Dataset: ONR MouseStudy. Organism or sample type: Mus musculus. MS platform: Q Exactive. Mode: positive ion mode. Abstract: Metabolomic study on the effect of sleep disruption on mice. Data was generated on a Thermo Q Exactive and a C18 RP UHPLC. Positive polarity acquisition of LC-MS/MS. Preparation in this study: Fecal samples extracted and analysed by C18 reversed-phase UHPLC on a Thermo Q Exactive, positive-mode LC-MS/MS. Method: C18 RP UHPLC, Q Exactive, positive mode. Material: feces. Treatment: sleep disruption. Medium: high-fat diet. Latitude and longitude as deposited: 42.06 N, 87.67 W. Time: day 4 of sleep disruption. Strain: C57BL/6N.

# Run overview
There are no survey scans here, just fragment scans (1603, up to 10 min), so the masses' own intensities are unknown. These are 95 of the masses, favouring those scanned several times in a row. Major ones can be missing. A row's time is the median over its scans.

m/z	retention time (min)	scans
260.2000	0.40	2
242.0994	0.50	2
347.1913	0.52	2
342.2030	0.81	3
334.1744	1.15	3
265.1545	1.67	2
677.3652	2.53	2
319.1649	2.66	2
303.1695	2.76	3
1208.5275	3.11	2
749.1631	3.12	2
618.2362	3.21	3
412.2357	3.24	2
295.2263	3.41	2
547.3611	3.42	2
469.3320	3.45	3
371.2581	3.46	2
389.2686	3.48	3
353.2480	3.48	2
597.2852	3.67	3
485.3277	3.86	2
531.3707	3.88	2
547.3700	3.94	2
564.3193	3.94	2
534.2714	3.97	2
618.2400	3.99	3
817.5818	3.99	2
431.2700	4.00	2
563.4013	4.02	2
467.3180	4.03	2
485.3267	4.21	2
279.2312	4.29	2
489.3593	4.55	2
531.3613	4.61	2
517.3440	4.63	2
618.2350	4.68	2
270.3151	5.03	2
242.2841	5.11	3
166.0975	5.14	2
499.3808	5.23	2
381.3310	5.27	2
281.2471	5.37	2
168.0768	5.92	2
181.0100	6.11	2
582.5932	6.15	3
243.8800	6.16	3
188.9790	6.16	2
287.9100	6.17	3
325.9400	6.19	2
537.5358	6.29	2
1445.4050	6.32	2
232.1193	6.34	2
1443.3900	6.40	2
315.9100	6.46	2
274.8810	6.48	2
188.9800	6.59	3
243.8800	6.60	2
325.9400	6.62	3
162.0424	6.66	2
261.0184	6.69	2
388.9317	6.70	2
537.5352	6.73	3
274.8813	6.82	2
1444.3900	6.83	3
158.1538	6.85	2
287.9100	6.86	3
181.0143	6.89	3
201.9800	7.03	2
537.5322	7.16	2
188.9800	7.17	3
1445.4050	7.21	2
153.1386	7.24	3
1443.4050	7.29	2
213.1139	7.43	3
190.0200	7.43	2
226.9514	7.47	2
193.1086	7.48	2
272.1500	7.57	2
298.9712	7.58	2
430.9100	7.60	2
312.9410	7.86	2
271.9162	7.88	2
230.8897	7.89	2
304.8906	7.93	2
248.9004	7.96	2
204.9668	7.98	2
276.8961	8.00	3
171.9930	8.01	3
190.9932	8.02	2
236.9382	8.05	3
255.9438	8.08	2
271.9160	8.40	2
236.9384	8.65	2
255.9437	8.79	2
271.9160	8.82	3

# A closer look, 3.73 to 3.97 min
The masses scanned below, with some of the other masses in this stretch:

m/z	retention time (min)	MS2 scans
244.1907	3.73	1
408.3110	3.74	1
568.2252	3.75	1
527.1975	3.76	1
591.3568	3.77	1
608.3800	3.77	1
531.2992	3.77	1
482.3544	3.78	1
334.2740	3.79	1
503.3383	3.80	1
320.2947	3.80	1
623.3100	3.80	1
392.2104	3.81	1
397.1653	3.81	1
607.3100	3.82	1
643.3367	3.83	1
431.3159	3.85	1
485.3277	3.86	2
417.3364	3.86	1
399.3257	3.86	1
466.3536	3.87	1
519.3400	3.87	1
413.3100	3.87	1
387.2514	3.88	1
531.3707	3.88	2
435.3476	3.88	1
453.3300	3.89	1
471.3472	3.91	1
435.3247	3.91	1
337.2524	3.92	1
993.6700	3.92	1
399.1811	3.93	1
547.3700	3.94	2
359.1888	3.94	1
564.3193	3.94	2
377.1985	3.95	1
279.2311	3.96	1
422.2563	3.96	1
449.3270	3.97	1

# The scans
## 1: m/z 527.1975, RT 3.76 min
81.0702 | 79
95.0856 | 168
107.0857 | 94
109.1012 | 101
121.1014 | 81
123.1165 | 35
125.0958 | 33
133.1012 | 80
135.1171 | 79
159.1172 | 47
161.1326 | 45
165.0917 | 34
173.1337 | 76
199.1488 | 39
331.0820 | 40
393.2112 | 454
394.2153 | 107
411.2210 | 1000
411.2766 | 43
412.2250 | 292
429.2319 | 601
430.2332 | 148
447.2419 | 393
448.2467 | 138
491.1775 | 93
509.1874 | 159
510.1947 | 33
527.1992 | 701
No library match. Formula candidates: C31H31N2O4S+, score 0.09. Neutral losses: H2O to 509.1874, SO3 to 447.2419. By mass alone: 173.1337 C13H17+, 135.1171 C10H15+, 133.1012 C10H13+, 121.1014 C9H13+, 109.1012 C8H13+, 107.0857 C8H11+, 95.0856 C7H11+, 81.0702 C6H9+.

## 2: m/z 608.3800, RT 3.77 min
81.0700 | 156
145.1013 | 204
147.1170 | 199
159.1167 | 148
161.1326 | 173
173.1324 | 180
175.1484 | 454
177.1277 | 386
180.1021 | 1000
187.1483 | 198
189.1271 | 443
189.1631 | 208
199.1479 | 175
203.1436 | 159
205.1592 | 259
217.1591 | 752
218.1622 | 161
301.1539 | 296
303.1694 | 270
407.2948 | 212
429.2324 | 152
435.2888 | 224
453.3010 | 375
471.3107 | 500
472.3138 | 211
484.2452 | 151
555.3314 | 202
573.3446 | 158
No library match. No formula scored well. Neutral losses: H2O + NH3 to 573.3446. By mass alone: 173.1324 C13H17+, 161.1326 C12H17+, 159.1167 C12H15+, 147.1170 C11H15+, 145.1013 C11H13+, 81.0700 C6H9+.

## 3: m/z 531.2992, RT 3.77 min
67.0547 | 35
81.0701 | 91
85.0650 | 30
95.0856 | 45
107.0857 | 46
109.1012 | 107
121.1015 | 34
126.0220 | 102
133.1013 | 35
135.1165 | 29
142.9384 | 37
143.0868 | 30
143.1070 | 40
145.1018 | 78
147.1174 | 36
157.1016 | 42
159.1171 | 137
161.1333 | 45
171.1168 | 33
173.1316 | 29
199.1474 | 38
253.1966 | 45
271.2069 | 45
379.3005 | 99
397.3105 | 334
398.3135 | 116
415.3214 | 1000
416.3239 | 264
Level 3: related to the [M+H-H2O]+ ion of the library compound, CC(CCCC(C)(O)COS(=O)(=O)O)C1CCC2C3C(O)CC4CC(O)CCC4(C)C3CC(O)C12C, with +O (+15.9949 Da). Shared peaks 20, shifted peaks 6. Ion formula C27H47O8S+. Treat the relationship as a lead only.
Annotated peaks:
- 415.3214 C24H47O3S+
- 379.3005 C24H43OS+
- 271.2069 C19H27O+
- 253.1966 C19H25+
- 199.1474 C15H19+
- 173.1316 C13H17+
- 171.1168 C13H15+
- 161.1333 C12H17+
- 159.1171 C12H15+
- 157.1016 C12H13+
- 147.1174 C11H15+
- 145.1018 C11H13+
- 135.1165 C10H15+
- 133.1013 C10H13+
- 109.1012 C8H13+
- 107.0857 C8H11+

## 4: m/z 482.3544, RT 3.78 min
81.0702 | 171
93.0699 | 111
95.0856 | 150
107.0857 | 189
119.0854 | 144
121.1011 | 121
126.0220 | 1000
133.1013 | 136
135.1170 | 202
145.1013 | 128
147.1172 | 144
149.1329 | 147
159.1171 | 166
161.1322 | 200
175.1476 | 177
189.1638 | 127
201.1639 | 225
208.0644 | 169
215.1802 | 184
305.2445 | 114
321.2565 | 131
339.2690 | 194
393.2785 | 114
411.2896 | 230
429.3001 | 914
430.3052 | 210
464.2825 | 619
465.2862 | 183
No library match. No formula scored well. By mass alone: 161.1322 C12H17+, 159.1171 C12H15+, 149.1329 C11H17+, 147.1172 C11H15+, 145.1013 C11H13+, 135.1170 C10H15+, 133.1013 C10H13+, 121.1011 C9H13+, 119.0854 C9H11+, 107.0857 C8H11+, 95.0856 C7H11+, 93.0699 C7H9+, 81.0702 C6H9+.

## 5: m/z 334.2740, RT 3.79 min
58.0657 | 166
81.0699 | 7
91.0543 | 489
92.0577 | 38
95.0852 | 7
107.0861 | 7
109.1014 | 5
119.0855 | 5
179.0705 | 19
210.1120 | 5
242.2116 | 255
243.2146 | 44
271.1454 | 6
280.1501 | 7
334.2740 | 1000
Likely formula C21H36NO2 ([M]+, ion C21H36NO2+). Estimated probability 0.93. Class: Benzene and substituted derivatives.
Structure candidates for C21H36NO2 [M]+, most likely first:
- C[N+](C)(CCCCCCCCCCCC(=O)O)Cc1ccccc1 (in silico) 0.22
- other 0.78
Annotated peaks:
- 334.2740 C21H36NO2+ (precursor)
- 242.2116 C14H28NO2+
- 91.0543 C7H7+
- 58.0657 C3H8N+

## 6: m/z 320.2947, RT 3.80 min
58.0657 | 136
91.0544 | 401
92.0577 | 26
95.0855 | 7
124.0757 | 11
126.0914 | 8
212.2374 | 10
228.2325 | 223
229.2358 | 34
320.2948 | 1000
Likely formula C21H38NO ([M]+, ion C21H38NO+). Estimated probability 0.95. Class: Benzene and substituted derivatives.
Structure candidates for C21H38NO [M]+, most likely first:
- benzyl-(12-hydroxydodecyl)-dimethylazanium, C[N+](C)(CCCCCCCCCCCCO)Cc1ccccc1 0.48
- benzyl-(2-hydroxydodecyl)-dimethylazanium, CCCCCCCCCCC(O)C[N+](C)(C)Cc1ccccc1 0.12
- benzyl-(11-hydroxydodecyl)-dimethylazanium, CC(O)CCCCCCCCCC[N+](C)(C)Cc1ccccc1 0.10
- other 0.30
Annotated peaks:
- 320.2948 C21H38NO+ (precursor)
- 228.2325 C14H30NO+
- 91.0544 C7H7+
- 58.0657 C3H8N+

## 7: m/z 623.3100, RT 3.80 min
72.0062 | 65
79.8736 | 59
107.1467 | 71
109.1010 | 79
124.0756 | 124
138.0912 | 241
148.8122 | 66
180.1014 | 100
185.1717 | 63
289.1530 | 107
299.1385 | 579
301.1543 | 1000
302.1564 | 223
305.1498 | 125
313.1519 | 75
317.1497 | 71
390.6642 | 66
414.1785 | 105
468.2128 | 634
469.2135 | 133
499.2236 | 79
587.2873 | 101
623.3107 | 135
Likely formula C33H42N4O8 ([M+H]+, ion C33H43N4O8+). Estimated probability 0.83. Class: Tetrapyrroles and derivatives.
Annotated peaks:
- 623.3107 C33H43N4O8+ (precursor)
- 587.2873 C33H39N4O6+
- 499.2236 C30H31N2O5+
- 468.2128 C25H30N3O6+
- 414.1785 C22H26N2O6+•
- 317.1497 C17H21N2O4+
- 313.1519 C13H21N4O5+
- 305.1498 C16H21N2O4+
- 301.1543 C17H21N2O3+
- 299.1385 C17H19N2O3+
- 289.1530 C16H21N2O3+
- 180.1014 C10H14NO2+
- 138.0912 C8H12NO+
- 124.0756 C7H10NO+
- 109.1010 C8H13+

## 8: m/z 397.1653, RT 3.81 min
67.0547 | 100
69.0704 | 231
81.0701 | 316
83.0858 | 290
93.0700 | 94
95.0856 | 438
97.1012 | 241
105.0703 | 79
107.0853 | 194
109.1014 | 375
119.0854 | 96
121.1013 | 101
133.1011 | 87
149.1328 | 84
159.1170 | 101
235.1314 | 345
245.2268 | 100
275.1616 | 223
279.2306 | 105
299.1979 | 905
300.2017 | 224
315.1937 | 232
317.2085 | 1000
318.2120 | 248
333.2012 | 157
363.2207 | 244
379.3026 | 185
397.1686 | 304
Likely formula C18H30O6S ([M+Na]+, ion C18H30NaO6S+). Estimated probability 0.87.
Annotated peaks:
- 397.1686 C18H30NaO6S+ (precursor)
- 317.2085 C18H30NaO3+
- 315.1937 C18H28NaO3+
- 299.1979 C18H28NaO2+
- 275.1616 C15H24NaO3+
- 159.1170 C12H15+
- 149.1328 C11H17+
- 133.1011 C10H13+
- 121.1013 C9H13+
- 119.0854 C9H11+
- 109.1014 C8H13+
- 107.0853 C8H11+
- 105.0703 C8H9+
- 97.1012 C7H13+
- 95.0856 C7H11+
- 93.0700 C7H9+
- 83.0858 C6H11+
- 81.0701 C6H9+
- 69.0704 C5H9+
- 67.0547 C5H7+

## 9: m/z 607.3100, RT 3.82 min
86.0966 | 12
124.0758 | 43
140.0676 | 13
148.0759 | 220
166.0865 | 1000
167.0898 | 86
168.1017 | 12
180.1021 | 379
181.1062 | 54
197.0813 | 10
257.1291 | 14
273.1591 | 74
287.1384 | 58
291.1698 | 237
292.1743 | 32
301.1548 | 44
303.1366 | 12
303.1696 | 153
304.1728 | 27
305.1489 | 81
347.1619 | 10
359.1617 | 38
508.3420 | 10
Likely formula C33H42N4O7 ([M+H]+, ion C33H43N4O7+). Estimated probability 0.96. Class: Tetrapyrroles and derivatives.
Annotated peaks:
- 305.1489 C16H21N2O4+
- 303.1696 C17H23N2O3+
- 301.1548 C17H21N2O3+
- 291.1698 C16H23N2O3+
- 287.1384 C16H19N2O3+
- 273.1591 C16H21N2O2+
- 180.1021 C10H14NO2+
- 166.0865 C9H12NO2+
- 148.0759 C9H10NO+
- 124.0758 C7H10NO+

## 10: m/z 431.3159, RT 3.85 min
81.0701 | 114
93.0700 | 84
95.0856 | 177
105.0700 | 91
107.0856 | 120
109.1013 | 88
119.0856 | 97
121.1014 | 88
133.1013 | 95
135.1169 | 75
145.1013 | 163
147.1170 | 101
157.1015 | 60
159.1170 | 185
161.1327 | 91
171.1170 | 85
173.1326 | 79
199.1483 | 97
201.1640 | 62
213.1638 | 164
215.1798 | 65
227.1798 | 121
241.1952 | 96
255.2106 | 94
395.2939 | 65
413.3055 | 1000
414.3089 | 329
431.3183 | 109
Composition C27H43O4+; not identified further. Estimated probability 1.00. Class: Steroids and steroid derivatives.
Annotated peaks:
- 431.3183 C27H43O4+ (precursor)
- 413.3055 C27H41O3+
- 395.2939 C27H39O2+
- 255.2106 C19H27+
- 241.1952 C18H25+
- 227.1798 C17H23+
- 215.1798 C16H23+
- 213.1638 C16H21+
- 201.1640 C15H21+
- 199.1483 C15H19+
- 173.1326 C13H17+
- 171.1170 C13H15+
- 161.1327 C12H17+
- 159.1170 C12H15+
- 157.1015 C12H13+
- 147.1170 C11H15+
- 145.1013 C11H13+
- 135.1169 C10H15+
- 133.1013 C10H13+
- 121.1014 C9H13+
- 119.0856 C9H11+
- 109.1013 C8H13+
- 107.0856 C8H11+
- 105.0700 C8H9+
- 95.0856 C7H11+
- 93.0700 C7H9+
- 81.0701 C6H9+

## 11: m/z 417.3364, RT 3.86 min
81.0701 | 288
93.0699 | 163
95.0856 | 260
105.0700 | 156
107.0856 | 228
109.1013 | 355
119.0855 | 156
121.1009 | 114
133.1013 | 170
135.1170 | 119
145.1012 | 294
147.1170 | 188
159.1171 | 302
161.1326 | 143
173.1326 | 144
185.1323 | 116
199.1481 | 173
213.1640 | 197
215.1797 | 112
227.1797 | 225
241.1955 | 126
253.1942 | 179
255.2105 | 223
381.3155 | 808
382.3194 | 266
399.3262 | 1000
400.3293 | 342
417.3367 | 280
Composition C27H45O3+; not identified further. Estimated probability 1.00. Class: Steroids and steroid derivatives.
Annotated peaks:
- 417.3367 C27H45O3+ (precursor)
- 399.3262 C27H43O2+
- 381.3155 C27H41O+
- 255.2105 C19H27+
- 241.1955 C18H25+
- 227.1797 C17H23+
- 215.1797 C16H23+
- 213.1640 C16H21+
- 199.1481 C15H19+
- 185.1323 C14H17+
- 173.1326 C13H17+
- 161.1326 C12H17+
- 159.1171 C12H15+
- 147.1170 C11H15+
- 145.1012 C11H13+
- 135.1170 C10H15+
- 133.1013 C10H13+
- 121.1009 C9H13+
- 119.0855 C9H11+
- 109.1013 C8H13+
- 107.0856 C8H11+
- 105.0700 C8H9+
- 95.0856 C7H11+
- 93.0699 C7H9+
- 81.0701 C6H9+

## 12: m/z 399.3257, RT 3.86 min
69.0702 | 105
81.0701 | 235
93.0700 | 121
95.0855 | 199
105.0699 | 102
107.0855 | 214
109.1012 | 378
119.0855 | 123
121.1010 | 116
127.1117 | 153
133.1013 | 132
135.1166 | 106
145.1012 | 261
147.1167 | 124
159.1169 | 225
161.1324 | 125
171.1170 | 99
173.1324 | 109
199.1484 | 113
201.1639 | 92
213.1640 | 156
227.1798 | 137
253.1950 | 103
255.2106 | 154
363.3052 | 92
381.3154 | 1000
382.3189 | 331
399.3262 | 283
Composition C27H43O2+; not identified further. Estimated probability 0.99. Class: Steroids and steroid derivatives.
Annotated peaks:
- 399.3262 C27H43O2+ (precursor)
- 381.3154 C27H41O+
- 363.3052 C27H39+
- 255.2106 C19H27+
- 253.1950 C19H25+
- 227.1798 C17H23+
- 213.1640 C16H21+
- 201.1639 C15H21+
- 199.1484 C15H19+
- 173.1324 C13H17+
- 171.1170 C13H15+
- 161.1324 C12H17+
- 159.1169 C12H15+
- 147.1167 C11H15+
- 145.1012 C11H13+
- 135.1166 C10H15+
- 133.1013 C10H13+
- 127.1117 C8H15O+
- 121.1010 C9H13+
- 119.0855 C9H11+
- 109.1012 C8H13+
- 107.0855 C8H11+
- 105.0699 C8H9+
- 95.0855 C7H11+
- 93.0700 C7H9+
- 81.0701 C6H9+
- 69.0702 C5H9+

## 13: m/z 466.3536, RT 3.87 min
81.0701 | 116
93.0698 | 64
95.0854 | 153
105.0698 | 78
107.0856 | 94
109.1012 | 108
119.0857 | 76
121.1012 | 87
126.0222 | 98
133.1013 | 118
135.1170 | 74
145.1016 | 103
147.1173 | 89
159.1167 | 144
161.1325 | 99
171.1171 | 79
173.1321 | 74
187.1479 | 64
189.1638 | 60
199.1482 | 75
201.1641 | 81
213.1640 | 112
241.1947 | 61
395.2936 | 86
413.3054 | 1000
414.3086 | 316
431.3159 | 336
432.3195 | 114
Likely formula C27H44O5 ([M+NH4]+, ion C27H48NO5+). Estimated probability 0.96. Class: Steroids and steroid derivatives.
Structure candidates for C27H44O5 [M+NH4]+, most likely first:
- CC(=CCCC(C)C1CCC2C3C(O)CC4CC(O)CCC4(C)C3CC(O)C12C)C(=O)O 0.12
- CC(CCC(O)C(C)C(=O)O)C1CCC2C3C(O)C=C4CC(O)CCC4(C)C3CCC12C 0.07
- other 0.81
Annotated peaks:
- 431.3159 C27H43O4+
- 413.3054 C27H41O3+
- 395.2936 C27H39O2+
- 241.1947 C18H25+
- 213.1640 C16H21+
- 201.1641 C15H21+
- 199.1482 C15H19+
- 189.1638 C14H21+
- 187.1479 C14H19+
- 173.1321 C13H17+
- 171.1171 C13H15+
- 161.1325 C12H17+
- 159.1167 C12H15+
- 147.1173 C11H15+
- 145.1016 C11H13+
- 135.1170 C10H15+
- 133.1013 C10H13+
- 121.1012 C9H13+
- 119.0857 C9H11+
- 109.1012 C8H13+
- 107.0856 C8H11+
- 105.0698 C8H9+
- 95.0854 C7H11+
- 93.0698 C7H9+
- 81.0701 C6H9+

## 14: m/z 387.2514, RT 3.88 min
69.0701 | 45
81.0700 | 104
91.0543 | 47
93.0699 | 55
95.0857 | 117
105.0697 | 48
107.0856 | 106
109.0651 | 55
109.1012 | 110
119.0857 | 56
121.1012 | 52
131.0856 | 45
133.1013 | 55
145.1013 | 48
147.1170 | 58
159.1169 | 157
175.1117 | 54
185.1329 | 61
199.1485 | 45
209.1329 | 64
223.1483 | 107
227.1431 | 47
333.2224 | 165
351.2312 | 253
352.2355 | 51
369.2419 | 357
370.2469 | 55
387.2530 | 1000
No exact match. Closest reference: cholic acid, CC(CCC(=O)O)C1CCC2C3C(O)CC4CC(O)CCC4(C)C3CC(O)C12C ([M+H-H2O]+ 391.2843), shifted by -4.0313 (-H4). (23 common, 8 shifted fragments) Ion formula C24H35O4+. The formula is firmer than the structure.
Annotated peaks:
- 387.2530 C24H35O4+ (precursor)
- 369.2419 C24H33O3+
- 351.2312 C24H31O2+
- 333.2224 C24H29O+
- 223.1483 C17H19+
- 209.1329 C16H17+
- 199.1485 C15H19+
- 185.1329 C14H17+
- 159.1169 C12H15+
- 147.1170 C11H15+
- 145.1013 C11H13+
- 133.1013 C10H13+
- 131.0856 C10H11+
- 121.1012 C9H13+
- 119.0857 C9H11+
- 109.1012 C8H13+
- 107.0856 C8H11+
- 105.0697 C8H9+
- 95.0857 C7H11+
- 93.0699 C7H9+
- 91.0543 C7H7+
- 81.0700 C6H9+
- 69.0701 C5H9+

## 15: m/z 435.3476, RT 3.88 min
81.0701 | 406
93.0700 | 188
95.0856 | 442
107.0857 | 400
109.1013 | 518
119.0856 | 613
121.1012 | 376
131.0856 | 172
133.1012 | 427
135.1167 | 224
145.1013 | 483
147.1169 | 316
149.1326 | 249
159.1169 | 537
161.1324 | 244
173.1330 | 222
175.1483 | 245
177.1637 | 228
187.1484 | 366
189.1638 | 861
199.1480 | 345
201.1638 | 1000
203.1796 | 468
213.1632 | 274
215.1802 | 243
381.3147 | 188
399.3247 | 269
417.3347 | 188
Composition C27H47O4+; not identified further. Another ion of the same compound would help confirm this. Estimated probability 0.97.
Annotated peaks:
- 417.3347 C27H45O3+
- 399.3247 C27H43O2+
- 381.3147 C27H41O+
- 215.1802 C16H23+
- 213.1632 C16H21+
- 203.1796 C15H23+
- 201.1638 C15H21+
- 199.1480 C15H19+
- 189.1638 C14H21+
- 187.1484 C14H19+
- 177.1637 C13H21+
- 175.1483 C13H19+
- 173.1330 C13H17+
- 161.1324 C12H17+
- 159.1169 C12H15+
- 149.1326 C11H17+
- 147.1169 C11H15+
- 145.1013 C11H13+
- 135.1167 C10H15+
- 133.1012 C10H13+
- 131.0856 C10H11+
- 121.1012 C9H13+
- 119.0856 C9H11+
- 109.1013 C8H13+
- 107.0857 C8H11+
- 95.0856 C7H11+
- 93.0700 C7H9+
- 81.0701 C6H9+

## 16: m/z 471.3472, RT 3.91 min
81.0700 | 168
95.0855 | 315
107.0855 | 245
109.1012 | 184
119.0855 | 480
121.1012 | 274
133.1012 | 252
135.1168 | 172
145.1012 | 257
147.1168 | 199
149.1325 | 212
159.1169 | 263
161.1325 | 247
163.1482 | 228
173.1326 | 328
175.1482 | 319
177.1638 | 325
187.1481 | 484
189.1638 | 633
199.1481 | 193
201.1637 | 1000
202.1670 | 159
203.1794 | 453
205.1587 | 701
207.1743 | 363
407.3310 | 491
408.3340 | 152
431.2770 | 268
Composition C30H47O4+; not identified further. Estimated probability 1.00. Class: Prenol lipids.
Annotated peaks:
- 407.3310 C29H43O+
- 207.1743 C14H23O+
- 205.1587 C14H21O+
- 203.1794 C15H23+
- 201.1637 C15H21+
- 199.1481 C15H19+
- 189.1638 C14H21+
- 187.1481 C14H19+
- 177.1638 C13H21+
- 175.1482 C13H19+
- 173.1326 C13H17+
- 163.1482 C12H19+
- 161.1325 C12H17+
- 159.1169 C12H15+
- 149.1325 C11H17+
- 147.1168 C11H15+
- 145.1012 C11H13+
- 135.1168 C10H15+
- 133.1012 C10H13+
- 121.1012 C9H13+
- 119.0855 C9H11+
- 109.1012 C8H13+
- 107.0855 C8H11+
- 95.0855 C7H11+
- 81.0700 C6H9+

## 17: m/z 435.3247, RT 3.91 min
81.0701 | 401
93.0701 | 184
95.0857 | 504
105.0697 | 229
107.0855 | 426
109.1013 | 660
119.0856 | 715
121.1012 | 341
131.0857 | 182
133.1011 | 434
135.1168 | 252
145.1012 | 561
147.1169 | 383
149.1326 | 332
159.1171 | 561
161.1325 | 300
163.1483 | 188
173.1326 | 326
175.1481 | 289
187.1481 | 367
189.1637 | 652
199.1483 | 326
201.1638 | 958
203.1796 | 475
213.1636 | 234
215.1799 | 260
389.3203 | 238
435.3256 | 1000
Composition C30H43O2+; not identified further. Estimated probability 1.00.
Annotated peaks:
- 435.3256 C30H43O2+ (precursor)
- 389.3203 C29H41+
- 215.1799 C16H23+
- 213.1636 C16H21+
- 203.1796 C15H23+
- 201.1638 C15H21+
- 199.1483 C15H19+
- 189.1637 C14H21+
- 187.1481 C14H19+
- 175.1481 C13H19+
- 173.1326 C13H17+
- 163.1483 C12H19+
- 161.1325 C12H17+
- 159.1171 C12H15+
- 149.1326 C11H17+
- 147.1169 C11H15+
- 145.1012 C11H13+
- 135.1168 C10H15+
- 133.1011 C10H13+
- 131.0857 C10H11+
- 121.1012 C9H13+
- 119.0856 C9H11+
- 109.1013 C8H13+
- 107.0855 C8H11+
- 105.0697 C8H9+
- 95.0857 C7H11+
- 93.0701 C7H9+
- 81.0701 C6H9+

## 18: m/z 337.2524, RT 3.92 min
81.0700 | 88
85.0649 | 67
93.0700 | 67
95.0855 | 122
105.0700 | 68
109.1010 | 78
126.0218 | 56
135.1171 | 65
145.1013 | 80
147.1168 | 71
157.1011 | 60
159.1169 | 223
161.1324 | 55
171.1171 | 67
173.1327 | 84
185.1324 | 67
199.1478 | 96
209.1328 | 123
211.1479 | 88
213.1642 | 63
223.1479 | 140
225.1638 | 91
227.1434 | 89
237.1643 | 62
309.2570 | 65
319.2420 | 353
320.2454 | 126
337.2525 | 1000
Ion formula probably C24H33O+. Estimated probability 0.54.
Annotated peaks:
- 337.2525 C24H33O+ (precursor)
- 319.2420 C24H31+
- 309.2570 C23H33+
- 237.1643 C18H21+
- 227.1434 C16H19O+
- 225.1638 C17H21+
- 223.1479 C17H19+
- 213.1642 C16H21+
- 211.1479 C16H19+
- 209.1328 C16H17+
- 199.1478 C15H19+
- 185.1324 C14H17+
- 173.1327 C13H17+
- 171.1171 C13H15+
- 161.1324 C12H17+
- 159.1169 C12H15+
- 157.1011 C12H13+
- 147.1168 C11H15+
- 145.1013 C11H13+
- 135.1171 C10H15+
- 109.1010 C8H13+
- 105.0700 C8H9+
- 95.0855 C7H11+
- 93.0700 C7H9+
- 85.0649 C5H9O+
- 81.0700 C6H9+

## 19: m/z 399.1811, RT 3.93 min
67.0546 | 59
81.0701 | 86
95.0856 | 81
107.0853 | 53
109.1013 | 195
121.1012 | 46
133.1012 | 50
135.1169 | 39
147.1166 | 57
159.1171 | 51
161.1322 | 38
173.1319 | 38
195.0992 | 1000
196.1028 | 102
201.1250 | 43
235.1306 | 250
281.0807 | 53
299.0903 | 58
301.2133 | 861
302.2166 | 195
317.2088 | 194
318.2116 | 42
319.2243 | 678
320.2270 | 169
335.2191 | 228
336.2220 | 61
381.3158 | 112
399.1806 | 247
Likely formula C18H32O6S ([M+Na]+, ion C18H32NaO6S+). Estimated probability 0.95.
Annotated peaks:
- 399.1806 C18H32NaO6S+ (precursor)
- 335.2191 C18H32NaO4+
- 319.2243 C18H32NaO3+
- 317.2088 C18H30NaO3+
- 301.2133 C18H30NaO2+
- 281.0807 C12H18NaO4S+
- 235.1306 C12H20NaO3+
- 201.1250 C12H18NaO+
- 195.0992 C9H16NaO3+
- 159.1171 C12H15+
- 147.1166 C11H15+
- 133.1012 C10H13+
- 121.1012 C9H13+
- 109.1013 C8H13+
- 107.0853 C8H11+
- 95.0856 C7H11+
- 81.0701 C6H9+
- 67.0546 C5H7+

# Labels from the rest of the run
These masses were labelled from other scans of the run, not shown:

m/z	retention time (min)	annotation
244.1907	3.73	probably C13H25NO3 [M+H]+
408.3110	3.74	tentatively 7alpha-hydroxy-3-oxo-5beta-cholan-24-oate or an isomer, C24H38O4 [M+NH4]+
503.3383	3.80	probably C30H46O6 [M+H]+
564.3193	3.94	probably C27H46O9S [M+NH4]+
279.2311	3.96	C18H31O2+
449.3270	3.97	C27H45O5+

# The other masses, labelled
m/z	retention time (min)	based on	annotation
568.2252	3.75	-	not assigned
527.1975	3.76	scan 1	not assigned
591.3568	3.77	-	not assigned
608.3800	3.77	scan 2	not assigned
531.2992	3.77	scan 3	C27H47O8S+
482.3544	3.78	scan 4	not assigned
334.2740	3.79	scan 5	probably C21H36NO2 [M]+
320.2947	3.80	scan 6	probably C21H38NO [M]+
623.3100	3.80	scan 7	probably C33H42N4O8 [M+H]+
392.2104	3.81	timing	probably [M+NH4]+ of the molecule that gives 397.1653 (C18H30O6S)
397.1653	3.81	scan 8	probably C18H30O6S [M+Na]+
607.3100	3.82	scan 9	probably C33H42N4O7 [M+H]+
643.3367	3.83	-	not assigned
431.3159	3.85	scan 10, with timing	probably [M+H-H2O]+ of the molecule that gives 466.3536 (C27H44O5)
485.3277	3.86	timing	probably [M+H-H2O]+ of the molecule that gives 503.3383 (C30H46O6)
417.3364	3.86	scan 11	C27H45O3+
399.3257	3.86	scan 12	C27H43O2+
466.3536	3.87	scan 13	probably C27H44O5 [M+NH4]+
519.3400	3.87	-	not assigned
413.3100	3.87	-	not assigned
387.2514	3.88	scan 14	C24H35O4+
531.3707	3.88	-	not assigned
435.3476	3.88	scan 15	probably C27H47O4+
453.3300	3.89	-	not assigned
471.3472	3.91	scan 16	C30H47O4+
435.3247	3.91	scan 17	C30H43O2+
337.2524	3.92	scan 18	tentatively C24H33O+
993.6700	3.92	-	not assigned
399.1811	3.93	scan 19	probably C18H32O6S [M+Na]+
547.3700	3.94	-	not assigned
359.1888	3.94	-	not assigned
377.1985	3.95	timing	probably [M+H]+ of the molecule that gives 399.1811 (C18H32O6S)
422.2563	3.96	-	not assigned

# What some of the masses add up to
- At 3.80 min, 2 masses probably come from one molecule, C30H46O6: 503.3383 [M+H]+ and 485.3277 [M+H-H2O]+.
- At 3.81 min, 2 masses probably come from one molecule, C18H30O6S: 397.1653 [M+Na]+ and 392.2104 [M+NH4]+.
- At 3.87 min, 2 masses probably come from one molecule, C27H44O5: 466.3536 [M+NH4]+ and 431.3159 [M+H-H2O]+.
- At 3.93 min, 2 masses probably come from one molecule, C18H32O6S: 399.1811 [M+Na]+ and 377.1985 [M+H]+.